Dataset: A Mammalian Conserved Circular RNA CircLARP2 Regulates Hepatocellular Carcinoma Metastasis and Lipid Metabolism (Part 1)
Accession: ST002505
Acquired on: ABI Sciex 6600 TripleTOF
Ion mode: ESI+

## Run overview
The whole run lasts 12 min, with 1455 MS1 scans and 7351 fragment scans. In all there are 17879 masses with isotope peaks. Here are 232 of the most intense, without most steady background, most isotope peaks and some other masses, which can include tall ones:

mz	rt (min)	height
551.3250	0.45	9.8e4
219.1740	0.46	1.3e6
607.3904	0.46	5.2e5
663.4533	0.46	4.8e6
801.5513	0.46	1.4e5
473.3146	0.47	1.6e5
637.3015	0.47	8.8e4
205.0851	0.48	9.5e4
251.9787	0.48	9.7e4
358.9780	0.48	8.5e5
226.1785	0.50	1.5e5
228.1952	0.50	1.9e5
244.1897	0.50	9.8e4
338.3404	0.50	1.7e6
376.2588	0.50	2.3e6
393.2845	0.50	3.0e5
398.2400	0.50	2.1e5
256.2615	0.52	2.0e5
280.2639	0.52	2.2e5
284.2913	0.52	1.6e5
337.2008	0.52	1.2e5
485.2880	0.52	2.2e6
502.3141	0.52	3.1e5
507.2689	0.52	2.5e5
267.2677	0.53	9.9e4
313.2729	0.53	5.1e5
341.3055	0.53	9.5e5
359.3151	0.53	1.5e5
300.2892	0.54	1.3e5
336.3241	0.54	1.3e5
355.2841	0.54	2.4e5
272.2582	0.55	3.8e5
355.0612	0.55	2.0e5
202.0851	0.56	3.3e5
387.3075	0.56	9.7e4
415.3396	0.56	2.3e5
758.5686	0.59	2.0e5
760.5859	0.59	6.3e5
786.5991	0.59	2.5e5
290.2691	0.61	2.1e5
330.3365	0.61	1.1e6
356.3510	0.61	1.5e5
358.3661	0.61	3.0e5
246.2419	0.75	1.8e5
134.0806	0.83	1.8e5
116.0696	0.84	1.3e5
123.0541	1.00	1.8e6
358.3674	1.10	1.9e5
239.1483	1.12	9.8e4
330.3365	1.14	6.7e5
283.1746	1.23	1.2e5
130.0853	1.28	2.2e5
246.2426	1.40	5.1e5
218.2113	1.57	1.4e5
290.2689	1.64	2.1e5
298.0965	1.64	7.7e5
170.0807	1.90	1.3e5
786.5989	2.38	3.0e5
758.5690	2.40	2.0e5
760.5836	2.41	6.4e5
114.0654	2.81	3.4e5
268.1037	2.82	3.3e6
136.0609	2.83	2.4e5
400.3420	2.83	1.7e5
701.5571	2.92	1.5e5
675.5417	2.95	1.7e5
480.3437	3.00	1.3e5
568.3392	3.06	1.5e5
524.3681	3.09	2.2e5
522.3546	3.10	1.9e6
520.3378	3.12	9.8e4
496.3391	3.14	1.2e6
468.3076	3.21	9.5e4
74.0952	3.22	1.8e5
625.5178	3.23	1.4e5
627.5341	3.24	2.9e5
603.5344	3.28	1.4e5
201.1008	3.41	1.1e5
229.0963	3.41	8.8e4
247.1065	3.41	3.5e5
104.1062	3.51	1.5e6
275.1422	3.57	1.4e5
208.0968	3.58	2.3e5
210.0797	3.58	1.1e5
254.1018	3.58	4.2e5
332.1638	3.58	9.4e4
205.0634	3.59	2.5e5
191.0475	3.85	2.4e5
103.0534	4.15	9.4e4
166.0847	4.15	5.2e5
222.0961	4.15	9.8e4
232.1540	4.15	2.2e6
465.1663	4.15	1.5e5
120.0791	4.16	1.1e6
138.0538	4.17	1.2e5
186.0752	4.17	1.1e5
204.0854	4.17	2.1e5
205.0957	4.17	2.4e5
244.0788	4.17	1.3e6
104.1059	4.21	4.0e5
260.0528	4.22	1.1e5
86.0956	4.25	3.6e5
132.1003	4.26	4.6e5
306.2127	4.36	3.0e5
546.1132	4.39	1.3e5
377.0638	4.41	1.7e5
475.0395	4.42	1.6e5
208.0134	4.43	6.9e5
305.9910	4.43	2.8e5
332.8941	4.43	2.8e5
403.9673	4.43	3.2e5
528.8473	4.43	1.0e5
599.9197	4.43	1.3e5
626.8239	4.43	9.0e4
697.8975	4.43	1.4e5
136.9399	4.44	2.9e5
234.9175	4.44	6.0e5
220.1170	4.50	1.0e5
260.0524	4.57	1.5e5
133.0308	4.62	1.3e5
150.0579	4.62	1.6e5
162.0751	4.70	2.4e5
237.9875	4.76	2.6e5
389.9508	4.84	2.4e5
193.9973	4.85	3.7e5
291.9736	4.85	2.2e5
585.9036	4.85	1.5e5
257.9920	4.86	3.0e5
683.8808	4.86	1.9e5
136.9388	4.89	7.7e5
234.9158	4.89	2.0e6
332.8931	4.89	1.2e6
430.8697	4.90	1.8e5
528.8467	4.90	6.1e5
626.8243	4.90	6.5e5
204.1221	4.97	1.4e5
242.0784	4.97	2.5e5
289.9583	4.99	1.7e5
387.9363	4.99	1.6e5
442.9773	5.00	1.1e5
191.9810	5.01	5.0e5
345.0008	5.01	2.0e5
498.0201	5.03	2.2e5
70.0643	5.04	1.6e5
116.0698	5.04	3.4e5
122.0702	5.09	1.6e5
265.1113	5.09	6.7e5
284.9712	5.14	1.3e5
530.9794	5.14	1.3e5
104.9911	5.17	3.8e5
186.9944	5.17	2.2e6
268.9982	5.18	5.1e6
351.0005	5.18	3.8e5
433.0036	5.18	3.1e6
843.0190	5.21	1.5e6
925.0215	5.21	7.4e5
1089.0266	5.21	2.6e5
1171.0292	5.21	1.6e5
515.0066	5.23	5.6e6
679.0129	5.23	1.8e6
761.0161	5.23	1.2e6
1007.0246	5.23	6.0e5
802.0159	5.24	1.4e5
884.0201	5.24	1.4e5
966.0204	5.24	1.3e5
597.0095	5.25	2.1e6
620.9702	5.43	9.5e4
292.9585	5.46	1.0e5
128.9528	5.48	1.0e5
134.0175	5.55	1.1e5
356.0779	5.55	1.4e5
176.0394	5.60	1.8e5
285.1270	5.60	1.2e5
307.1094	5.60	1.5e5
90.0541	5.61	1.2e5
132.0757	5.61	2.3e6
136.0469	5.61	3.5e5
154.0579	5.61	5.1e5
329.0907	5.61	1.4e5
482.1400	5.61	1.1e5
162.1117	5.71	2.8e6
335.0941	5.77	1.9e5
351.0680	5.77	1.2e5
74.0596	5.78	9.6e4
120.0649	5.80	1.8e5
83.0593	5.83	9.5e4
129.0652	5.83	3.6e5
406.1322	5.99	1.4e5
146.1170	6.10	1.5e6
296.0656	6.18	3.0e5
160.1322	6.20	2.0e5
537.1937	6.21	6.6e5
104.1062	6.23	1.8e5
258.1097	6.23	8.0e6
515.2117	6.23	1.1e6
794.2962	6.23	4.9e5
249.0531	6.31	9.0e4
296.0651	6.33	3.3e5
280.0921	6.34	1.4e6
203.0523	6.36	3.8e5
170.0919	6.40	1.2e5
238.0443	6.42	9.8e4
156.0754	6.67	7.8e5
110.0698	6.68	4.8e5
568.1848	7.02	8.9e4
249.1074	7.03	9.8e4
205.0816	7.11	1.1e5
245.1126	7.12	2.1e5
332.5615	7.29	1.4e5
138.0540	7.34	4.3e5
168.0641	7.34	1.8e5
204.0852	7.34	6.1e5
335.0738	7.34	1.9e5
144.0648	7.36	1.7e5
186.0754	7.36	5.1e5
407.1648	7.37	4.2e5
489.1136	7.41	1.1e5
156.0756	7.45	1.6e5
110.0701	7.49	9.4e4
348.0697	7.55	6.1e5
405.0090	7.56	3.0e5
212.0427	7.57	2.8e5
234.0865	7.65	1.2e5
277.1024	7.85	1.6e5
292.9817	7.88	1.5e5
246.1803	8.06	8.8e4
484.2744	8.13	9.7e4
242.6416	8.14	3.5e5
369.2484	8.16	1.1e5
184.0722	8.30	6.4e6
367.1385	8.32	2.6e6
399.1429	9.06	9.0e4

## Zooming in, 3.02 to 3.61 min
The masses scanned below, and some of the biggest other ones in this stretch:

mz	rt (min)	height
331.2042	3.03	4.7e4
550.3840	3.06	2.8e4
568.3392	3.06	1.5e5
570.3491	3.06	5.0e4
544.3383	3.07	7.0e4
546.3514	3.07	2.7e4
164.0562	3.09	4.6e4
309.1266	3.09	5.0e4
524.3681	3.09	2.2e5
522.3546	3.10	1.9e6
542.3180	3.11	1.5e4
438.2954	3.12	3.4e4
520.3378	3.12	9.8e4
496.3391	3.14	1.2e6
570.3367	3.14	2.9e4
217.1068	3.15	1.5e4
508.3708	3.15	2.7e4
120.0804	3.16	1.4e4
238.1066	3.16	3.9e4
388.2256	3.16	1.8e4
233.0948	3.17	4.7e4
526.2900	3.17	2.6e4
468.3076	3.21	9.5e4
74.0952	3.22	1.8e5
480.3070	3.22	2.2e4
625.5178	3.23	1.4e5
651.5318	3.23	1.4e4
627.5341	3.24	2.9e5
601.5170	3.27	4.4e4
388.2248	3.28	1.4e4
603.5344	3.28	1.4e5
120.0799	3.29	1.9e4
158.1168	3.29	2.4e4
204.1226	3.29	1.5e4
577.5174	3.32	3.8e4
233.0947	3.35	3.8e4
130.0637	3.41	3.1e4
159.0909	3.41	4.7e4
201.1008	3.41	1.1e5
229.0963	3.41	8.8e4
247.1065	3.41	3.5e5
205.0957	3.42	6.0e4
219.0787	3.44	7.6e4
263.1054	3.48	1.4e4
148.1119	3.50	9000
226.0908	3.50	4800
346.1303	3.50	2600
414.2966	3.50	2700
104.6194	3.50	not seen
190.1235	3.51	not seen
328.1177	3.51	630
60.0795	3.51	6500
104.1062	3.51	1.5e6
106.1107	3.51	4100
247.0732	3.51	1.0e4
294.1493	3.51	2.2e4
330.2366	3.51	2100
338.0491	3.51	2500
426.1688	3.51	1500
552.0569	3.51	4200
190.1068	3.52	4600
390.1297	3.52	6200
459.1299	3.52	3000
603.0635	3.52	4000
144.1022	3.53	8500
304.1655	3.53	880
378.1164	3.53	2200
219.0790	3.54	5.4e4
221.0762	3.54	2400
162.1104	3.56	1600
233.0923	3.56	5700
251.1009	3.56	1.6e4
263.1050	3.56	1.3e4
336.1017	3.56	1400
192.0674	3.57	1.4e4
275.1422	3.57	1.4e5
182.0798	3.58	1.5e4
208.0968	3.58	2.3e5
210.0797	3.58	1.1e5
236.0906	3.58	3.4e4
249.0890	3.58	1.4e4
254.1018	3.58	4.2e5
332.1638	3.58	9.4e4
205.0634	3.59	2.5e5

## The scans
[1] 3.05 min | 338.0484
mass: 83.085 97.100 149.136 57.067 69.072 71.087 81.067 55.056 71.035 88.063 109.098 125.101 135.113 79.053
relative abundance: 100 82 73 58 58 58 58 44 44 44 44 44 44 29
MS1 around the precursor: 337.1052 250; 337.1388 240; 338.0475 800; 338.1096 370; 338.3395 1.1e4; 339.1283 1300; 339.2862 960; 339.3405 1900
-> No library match. No formula scored well. Small ions: 97.100 C7H13+, 83.085 C6H11+, 71.087 C5H11+. The spectrum may be mixed.

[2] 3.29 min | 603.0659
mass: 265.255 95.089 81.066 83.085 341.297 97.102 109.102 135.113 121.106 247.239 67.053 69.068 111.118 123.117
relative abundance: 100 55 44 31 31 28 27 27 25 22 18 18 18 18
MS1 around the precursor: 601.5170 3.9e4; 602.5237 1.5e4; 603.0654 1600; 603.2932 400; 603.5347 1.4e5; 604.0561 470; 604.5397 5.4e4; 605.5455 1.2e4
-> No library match. No formula scored well. Small ions: 123.117 C9H15+, 111.118 C8H15+, 109.102 C8H13+, 97.102 C7H13+, 83.085 C6H11+. The spectrum may be mixed.

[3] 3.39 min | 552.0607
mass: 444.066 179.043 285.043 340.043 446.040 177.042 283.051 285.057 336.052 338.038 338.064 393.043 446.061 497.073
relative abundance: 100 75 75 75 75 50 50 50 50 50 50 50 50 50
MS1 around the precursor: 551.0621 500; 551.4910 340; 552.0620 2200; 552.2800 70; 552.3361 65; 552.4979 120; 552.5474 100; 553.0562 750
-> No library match. No formula scored well.

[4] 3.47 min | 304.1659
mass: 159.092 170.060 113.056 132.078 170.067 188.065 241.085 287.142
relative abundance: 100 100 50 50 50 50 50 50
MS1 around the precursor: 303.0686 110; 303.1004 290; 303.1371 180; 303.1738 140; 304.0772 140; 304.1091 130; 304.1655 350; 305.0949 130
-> Likely formula C16H21N3O3 ([M+H]+, ion C16H22N3O3+). Class: Carboxylic acids and derivatives. The spectrum may be mixed.
Peak formulas, by exact mass:
- m/z 159.092 C10H11N2+
- m/z 170.060 C11H8NO+
Chance of each structure for C16H21N3O3 [M+H]+:
- tryptophylvaline, CC(C)C(NC(=O)C(N)Cc1c[nH]c2ccccc12)C(=O)O 17%
- Val-trp, CC(C)C(N)C(=O)NC(Cc1c[nH]c2ccccc12)C(=O)O 6%
- 2-(2-aminopentanoylamino)-3-(1H-indol-3-yl)propanoic acid, CCCC(N)C(=O)NC(Cc1c[nH]c2ccccc12)C(=O)O 5%
- COC(=O)C(C)(C)NC(=O)C(N)Cc1c[nH]c2ccccc12 (in silico) 3%
- not listed 69%

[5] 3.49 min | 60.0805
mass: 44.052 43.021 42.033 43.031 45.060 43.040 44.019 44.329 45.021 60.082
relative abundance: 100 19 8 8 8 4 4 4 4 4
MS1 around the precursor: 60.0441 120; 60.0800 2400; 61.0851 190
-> Best ion formula, uncertain: C3H10N+. Possibly formed in the source. Some main peaks are unassigned, so the spectrum may be mixed.

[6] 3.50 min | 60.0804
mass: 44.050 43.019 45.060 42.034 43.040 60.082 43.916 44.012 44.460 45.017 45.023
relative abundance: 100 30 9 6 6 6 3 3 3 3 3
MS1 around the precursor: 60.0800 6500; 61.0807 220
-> Best ion formula, uncertain: C3H10N+. Possibly formed in the source.
Peak formulas, by exact mass:
- m/z 44.050 C2H6N+ (CH4 lost)
- m/z 60.082 C3H10N+ (precursor)

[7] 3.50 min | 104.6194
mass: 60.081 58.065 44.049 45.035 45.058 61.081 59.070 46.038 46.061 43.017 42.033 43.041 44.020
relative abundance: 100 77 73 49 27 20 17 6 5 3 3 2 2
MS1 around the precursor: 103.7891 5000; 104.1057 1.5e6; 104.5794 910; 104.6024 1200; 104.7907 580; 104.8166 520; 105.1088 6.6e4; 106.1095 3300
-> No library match. No formula scored well.

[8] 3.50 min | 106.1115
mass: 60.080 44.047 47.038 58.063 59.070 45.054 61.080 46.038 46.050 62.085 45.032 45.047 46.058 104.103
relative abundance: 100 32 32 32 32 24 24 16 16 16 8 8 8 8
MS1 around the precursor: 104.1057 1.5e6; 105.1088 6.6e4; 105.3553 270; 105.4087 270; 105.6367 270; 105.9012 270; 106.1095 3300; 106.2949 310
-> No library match. No formula scored well. Neutral losses: C3H9N to 47.038. The spectrum may be mixed.

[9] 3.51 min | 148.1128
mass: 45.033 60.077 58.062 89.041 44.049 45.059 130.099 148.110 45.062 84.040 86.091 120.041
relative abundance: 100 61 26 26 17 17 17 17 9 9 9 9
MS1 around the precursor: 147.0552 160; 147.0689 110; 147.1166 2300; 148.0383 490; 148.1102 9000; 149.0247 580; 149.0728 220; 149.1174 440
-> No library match. No formula scored well. Small ions: 44.049 C2H6N+.

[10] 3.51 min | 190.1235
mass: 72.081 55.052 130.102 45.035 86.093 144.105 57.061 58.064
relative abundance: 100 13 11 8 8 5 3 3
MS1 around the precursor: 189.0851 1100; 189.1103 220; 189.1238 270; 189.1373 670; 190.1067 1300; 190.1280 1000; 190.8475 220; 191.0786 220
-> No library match. Formula candidates: C12H16NO+ 0.35. Neutral losses: C2H4O2 to 130.102. Small ions: 72.081 C4H10N+.

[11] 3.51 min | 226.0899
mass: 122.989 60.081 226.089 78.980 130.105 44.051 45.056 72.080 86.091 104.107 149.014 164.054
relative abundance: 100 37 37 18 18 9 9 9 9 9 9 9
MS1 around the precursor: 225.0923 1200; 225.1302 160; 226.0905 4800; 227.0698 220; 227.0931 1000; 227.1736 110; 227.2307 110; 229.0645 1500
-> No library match. Formula candidates: C11H16NO2S+ 0.54. If right, neutral C11H15NO2S, [M+H]+. If C11H16NO2S+: fragments: 72.080 C4H10N+, 60.081 C3H10N+.

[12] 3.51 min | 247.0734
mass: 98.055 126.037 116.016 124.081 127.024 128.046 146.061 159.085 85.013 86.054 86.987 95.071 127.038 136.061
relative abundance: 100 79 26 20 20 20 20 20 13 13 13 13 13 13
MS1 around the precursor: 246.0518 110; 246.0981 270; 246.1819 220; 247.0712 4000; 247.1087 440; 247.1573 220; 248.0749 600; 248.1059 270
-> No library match. No formula scored well.

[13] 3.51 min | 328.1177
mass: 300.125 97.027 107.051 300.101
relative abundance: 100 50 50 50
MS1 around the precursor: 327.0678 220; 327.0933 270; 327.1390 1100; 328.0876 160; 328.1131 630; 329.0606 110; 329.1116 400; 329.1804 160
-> Best ion formula, uncertain: C18H18NO5+. Another ion of the same compound would help confirm this.
Peak formulas, by exact mass:
- m/z 97.027 C5H5O2+
- m/z 300.125 C17H18NO4+ (CO lost)

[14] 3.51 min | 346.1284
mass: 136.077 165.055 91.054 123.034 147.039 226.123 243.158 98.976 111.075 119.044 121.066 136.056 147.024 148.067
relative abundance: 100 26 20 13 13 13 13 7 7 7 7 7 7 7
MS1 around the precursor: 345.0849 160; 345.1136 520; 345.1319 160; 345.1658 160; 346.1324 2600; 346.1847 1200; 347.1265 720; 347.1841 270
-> Likely formula C18H19NO6 ([M+H]+, ion C18H20NO6+).

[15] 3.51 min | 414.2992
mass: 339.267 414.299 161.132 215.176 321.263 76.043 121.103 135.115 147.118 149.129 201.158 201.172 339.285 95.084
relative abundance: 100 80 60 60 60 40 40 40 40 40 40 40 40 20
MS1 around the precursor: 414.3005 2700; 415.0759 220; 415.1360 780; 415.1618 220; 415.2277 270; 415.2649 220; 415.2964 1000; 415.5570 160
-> Ion formula C26H40NO3+; adduct and structure open.
Peak formulas, by exact mass:
- m/z 147.118 C11H15+
- m/z 161.132 C12H17+
- m/z 339.267 C24H35O+ (C2H5NO2 lost)
- m/z 414.299 C26H40NO3+ (precursor)

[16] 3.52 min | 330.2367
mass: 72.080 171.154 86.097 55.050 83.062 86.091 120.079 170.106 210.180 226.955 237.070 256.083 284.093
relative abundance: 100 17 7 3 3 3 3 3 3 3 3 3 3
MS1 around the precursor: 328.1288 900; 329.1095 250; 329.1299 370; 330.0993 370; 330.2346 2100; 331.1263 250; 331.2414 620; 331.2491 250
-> Ion formula C16H32N3O4+; adduct and structure open. A better scan would help confirm this.
Peak formulas, by exact mass:
- m/z 72.080 C4H10N+
- m/z 86.097 C5H12N+

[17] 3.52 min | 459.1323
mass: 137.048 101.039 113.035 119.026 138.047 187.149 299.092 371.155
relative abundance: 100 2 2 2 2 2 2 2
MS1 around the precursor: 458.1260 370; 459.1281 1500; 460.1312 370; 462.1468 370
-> Best ion formula, uncertain: C16H28N4NaO6S2+. Another ion of the same compound would help confirm this.

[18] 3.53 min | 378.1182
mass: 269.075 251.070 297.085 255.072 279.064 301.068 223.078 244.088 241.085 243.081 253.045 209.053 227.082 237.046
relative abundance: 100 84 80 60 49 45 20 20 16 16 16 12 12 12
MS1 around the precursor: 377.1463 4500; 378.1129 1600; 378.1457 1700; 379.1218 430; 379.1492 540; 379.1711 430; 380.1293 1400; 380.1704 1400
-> Best ion formula, uncertain: C18H20NO8+. A better scan would help confirm this.
Peak formulas, by exact mass:
- m/z 241.085 C15H13O3+
- m/z 251.070 C16H11O3+
- m/z 279.064 C17H11O4+
- m/z 301.068 C16H13O6+ (C2H7NO2 lost)

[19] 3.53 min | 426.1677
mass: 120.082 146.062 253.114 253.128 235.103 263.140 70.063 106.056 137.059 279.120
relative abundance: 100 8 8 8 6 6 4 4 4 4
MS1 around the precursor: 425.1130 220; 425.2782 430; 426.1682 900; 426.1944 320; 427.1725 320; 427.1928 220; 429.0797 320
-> Likely formula C19H27N3O6S ([M+H]+, ion C19H28N3O6S+). Class: Polypeptides. A better scan would help confirm this.
Peak formulas, by exact mass:
- m/z 120.082 C8H10N+
- m/z 253.128 C14H21O2S+
Chance of each structure for C19H27N3O6S [M+H]+:
- CSCCC(NC(C)=O)C(=O)NC(Cc1ccccc1)C(=O)NC(CO)C(=O)O (in silico) 21%
- not listed 79%

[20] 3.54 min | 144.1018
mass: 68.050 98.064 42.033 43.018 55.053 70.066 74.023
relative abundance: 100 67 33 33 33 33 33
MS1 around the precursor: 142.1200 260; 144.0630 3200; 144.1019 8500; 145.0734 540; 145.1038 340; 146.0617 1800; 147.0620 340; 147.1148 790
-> Best ion formula, uncertain: C7H14NO2+.
Peak formulas, by exact mass:
- m/z 42.033 C2H4N+
- m/z 43.018 C2H3O+
- m/z 55.053 C4H7+ (C3H7NO2 lost)
- m/z 68.050 C4H6N+ (C3H8O2 lost)
- m/z 70.066 C4H8N+ (C3H6O2 lost)
- m/z 74.023 C2H4NO2+ (C5H10 lost)

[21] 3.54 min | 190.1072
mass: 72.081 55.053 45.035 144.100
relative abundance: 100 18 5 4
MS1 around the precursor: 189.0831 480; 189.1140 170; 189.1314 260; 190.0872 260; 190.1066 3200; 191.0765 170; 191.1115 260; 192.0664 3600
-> Ion formula C8H16NO4+; adduct and structure open. Class: Carboxylic acids and derivatives.
Peak formulas, by exact mass:
- m/z 55.053 C4H7+
- m/z 72.081 C4H10N+

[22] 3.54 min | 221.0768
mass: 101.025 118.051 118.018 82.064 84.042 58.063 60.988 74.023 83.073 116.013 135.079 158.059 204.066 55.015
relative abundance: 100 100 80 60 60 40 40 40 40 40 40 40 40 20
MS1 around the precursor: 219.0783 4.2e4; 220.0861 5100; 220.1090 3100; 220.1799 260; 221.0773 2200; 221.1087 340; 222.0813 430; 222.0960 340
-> Ion formula C8H15N2O3S+; adduct and structure open. What was isolated is the M+2 isotope of that ion.

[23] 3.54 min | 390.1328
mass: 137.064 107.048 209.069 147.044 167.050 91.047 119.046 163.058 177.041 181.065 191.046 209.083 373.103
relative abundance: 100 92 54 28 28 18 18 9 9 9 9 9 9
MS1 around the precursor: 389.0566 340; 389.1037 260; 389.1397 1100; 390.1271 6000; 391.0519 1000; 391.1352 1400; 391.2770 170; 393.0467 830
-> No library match. Formula candidates: C15H24N3O7S+ 0.40.

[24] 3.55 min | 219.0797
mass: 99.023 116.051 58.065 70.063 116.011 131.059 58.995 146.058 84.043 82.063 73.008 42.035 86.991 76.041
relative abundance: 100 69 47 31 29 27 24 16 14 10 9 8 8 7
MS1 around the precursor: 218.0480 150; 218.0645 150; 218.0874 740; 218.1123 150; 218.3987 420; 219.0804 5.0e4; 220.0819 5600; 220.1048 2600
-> Likely formula C8H14N2O3S ([M+H]+, ion C8H15N2O3S+). Class: Carboxylic acids and derivatives.
Peak formulas, by exact mass:
- m/z 42.035 C2H4N+
- m/z 58.065 C3H8N+
- m/z 58.995 C2H3S+
- m/z 84.043 C4H6NO+
- m/z 116.051 C8H6N+
- m/z 131.059 C8H7N2+
Chance of each structure for C8H14N2O3S [M+H]+:
- CC1(C)NC(C(=O)NCC(=O)O)CS1 (in silico) 11%
- CCC1NC(C(=O)NCC(=O)O)CS1 (in silico) 6%
- C=CCSCC(N)C(=O)NCC(=O)O (in silico) 3%
- not listed 80%

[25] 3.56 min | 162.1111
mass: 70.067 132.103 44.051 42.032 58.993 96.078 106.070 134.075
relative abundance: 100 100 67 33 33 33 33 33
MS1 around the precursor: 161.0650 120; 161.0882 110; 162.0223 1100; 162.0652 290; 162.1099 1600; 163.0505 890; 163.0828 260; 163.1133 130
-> Ion formula C7H16NO3+; adduct and structure open. A better scan would help confirm this. Some main peaks are unassigned, so the spectrum may be mixed.

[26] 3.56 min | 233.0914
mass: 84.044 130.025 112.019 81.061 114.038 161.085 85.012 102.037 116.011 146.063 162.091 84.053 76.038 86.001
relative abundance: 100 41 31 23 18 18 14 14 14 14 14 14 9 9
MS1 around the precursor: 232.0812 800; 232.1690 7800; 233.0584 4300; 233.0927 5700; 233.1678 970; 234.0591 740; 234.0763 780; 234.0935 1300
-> Ion formula C12H13N2O3+; adduct and structure open. Another ion of the same compound would help confirm this. The spectrum may be mixed.

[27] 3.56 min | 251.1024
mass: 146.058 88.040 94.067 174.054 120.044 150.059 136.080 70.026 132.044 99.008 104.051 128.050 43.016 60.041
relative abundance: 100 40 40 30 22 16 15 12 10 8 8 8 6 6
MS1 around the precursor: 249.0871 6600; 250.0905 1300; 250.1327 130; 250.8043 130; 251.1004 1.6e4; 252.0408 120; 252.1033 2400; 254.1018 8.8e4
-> Likely 2-acetamido-4-(2-aminophenyl)-4-oxobutanoic acid, CC(=O)NC(CC(=O)c1ccccc1N)C(=O)O (C12H14N2O4, [M+H]+). Class: Organooxygen compounds.
Peak formulas, by exact mass:
- m/z 43.016 C2H3O+
- m/z 88.040 C3H6NO2+
- m/z 99.008 C4H3O3+
- m/z 120.044 C7H6NO+ (piece *C(=O)c1ccccc1N)
- m/z 128.050 C9H6N+
- m/z 132.044 C8H6NO+
- m/z 174.054 C10H8NO2+ (C2H7NO2 lost)
Chance of each structure for C12H14N2O4 [M+H]+:
- 2-acetamido-4-(2-aminophenyl)-4-oxobutanoic acid, CC(=O)NC(CC(=O)c1ccccc1N)C(=O)O 84%
- not listed 16%

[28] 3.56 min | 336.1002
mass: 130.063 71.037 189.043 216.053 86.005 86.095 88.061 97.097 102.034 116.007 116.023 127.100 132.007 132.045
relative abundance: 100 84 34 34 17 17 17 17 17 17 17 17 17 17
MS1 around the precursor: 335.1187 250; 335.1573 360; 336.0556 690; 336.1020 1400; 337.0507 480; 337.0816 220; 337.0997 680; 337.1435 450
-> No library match. Formula candidates: C15H18N3O4S+ 0.74. If right, neutral C15H17N3O4S, [M+H]+. If C15H18N3O4S+: fragments: 132.045 C8H6NO+, 130.063 C9H8N+, 102.034 C7H4N+, 86.005 C3H4NS+.

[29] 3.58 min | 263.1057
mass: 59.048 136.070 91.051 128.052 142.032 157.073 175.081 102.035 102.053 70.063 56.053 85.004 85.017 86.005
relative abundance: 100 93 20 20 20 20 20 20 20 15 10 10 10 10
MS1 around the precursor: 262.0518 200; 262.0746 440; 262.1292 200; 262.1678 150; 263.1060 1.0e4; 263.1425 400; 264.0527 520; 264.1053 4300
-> Best ion formula, uncertain: C10H19N2O4S+. Another ion of the same compound would help confirm this.
Peak formulas, by exact mass:
- m/z 59.048 C3H7O+
- m/z 85.004 C2HN2O2+
- m/z 86.005 C3H4NS+
- m/z 91.051 C2H7N2O2+
- m/z 102.035 C4H8NS+
- m/z 128.052 C6H10NS+
- m/z 142.032 C6H8NOS+

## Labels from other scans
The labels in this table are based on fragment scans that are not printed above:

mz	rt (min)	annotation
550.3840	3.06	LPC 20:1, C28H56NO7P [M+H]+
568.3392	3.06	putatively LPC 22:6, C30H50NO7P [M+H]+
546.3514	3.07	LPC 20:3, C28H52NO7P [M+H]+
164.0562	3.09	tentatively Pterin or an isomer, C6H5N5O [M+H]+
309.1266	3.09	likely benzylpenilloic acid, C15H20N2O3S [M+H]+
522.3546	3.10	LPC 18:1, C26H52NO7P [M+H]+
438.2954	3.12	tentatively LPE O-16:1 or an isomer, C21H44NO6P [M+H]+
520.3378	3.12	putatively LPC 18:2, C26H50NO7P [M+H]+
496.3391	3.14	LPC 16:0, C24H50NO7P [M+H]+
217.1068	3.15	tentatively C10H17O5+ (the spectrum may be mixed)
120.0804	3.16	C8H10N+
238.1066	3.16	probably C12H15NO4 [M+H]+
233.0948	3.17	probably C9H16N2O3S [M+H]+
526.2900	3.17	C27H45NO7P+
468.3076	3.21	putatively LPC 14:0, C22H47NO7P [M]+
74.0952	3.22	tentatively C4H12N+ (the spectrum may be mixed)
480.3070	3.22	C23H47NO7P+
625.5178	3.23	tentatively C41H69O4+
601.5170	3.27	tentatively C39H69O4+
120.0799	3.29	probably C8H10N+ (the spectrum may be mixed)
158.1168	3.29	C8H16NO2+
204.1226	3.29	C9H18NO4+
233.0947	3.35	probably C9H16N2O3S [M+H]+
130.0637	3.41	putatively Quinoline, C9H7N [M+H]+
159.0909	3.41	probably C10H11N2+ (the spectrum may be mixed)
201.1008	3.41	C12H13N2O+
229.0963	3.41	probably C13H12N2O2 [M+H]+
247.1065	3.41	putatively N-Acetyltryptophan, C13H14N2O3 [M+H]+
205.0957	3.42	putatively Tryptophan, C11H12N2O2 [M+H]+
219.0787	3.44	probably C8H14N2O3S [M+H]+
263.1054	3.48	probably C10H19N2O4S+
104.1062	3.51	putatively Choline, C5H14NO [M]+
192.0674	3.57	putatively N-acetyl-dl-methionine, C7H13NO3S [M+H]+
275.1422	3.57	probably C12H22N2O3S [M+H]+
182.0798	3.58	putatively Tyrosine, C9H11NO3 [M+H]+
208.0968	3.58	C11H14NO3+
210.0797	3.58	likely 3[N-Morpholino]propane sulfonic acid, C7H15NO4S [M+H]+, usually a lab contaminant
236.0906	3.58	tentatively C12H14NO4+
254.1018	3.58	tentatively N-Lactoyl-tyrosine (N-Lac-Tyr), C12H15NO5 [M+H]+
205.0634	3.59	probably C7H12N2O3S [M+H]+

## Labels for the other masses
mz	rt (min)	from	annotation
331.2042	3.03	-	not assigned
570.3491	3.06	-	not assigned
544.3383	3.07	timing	probably [M+Na]+ of the molecule that gives 522.3546 (LPC 18:1)
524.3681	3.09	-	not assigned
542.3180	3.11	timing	probably [M+Na]+ of the molecule that gives 520.3378 (putatively LPC 18:2)
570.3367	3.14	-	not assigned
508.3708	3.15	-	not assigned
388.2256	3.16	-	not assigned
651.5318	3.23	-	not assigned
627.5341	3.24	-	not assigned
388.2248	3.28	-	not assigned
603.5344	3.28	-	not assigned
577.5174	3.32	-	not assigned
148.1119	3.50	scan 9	not assigned
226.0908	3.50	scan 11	not assigned
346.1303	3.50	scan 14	probably C18H19NO6 [M+H]+
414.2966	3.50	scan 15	C26H40NO3+
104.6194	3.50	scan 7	not assigned
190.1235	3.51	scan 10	not assigned
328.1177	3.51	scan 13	tentatively C18H18NO5+
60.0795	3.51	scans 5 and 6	tentatively C3H10N+ (the spectrum may be mixed)
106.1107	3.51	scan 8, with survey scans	probably an isotope peak of 104.1062
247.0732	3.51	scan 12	not assigned
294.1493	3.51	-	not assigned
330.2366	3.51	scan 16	probably C16H32N3O4+
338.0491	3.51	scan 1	not assigned
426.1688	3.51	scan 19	probably C19H27N3O6S [M+H]+
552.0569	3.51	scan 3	not assigned
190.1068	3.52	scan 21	C8H16NO4+
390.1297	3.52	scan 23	not assigned
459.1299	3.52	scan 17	tentatively C16H28N4NaO6S2+
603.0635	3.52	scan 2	not assigned
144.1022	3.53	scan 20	tentatively C7H14NO2+
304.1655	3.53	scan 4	probably C16H21N3O3 [M+H]+ (the spectrum may be mixed)
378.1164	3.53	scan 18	tentatively C18H20NO8+
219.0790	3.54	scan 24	probably C8H14N2O3S [M+H]+
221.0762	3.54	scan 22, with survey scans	probably an isotope peak of 219.0790
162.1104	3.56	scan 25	probably C7H16NO3+ (the spectrum may be mixed)
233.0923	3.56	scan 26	probably C12H13N2O3+ (the spectrum may be mixed)
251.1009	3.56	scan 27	likely 2-acetamido-4-(2-aminophenyl)-4-oxobutanoic acid, C12H14N2O4 [M+H]+
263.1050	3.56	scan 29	tentatively C10H19N2O4S+
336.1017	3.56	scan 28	not assigned
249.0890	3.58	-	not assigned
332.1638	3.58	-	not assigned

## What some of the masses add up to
- At 3.10 min, 2 masses probably come from one molecule, LPC 18:1 (C26H52NO7P): 522.3546 [M+H]+ and 544.3383 [M+Na]+.
- At 3.12 min, 2 masses probably come from one molecule, putatively LPC 18:2 (C26H50NO7P): 520.3378 [M+H]+ and 542.3180 [M+Na]+.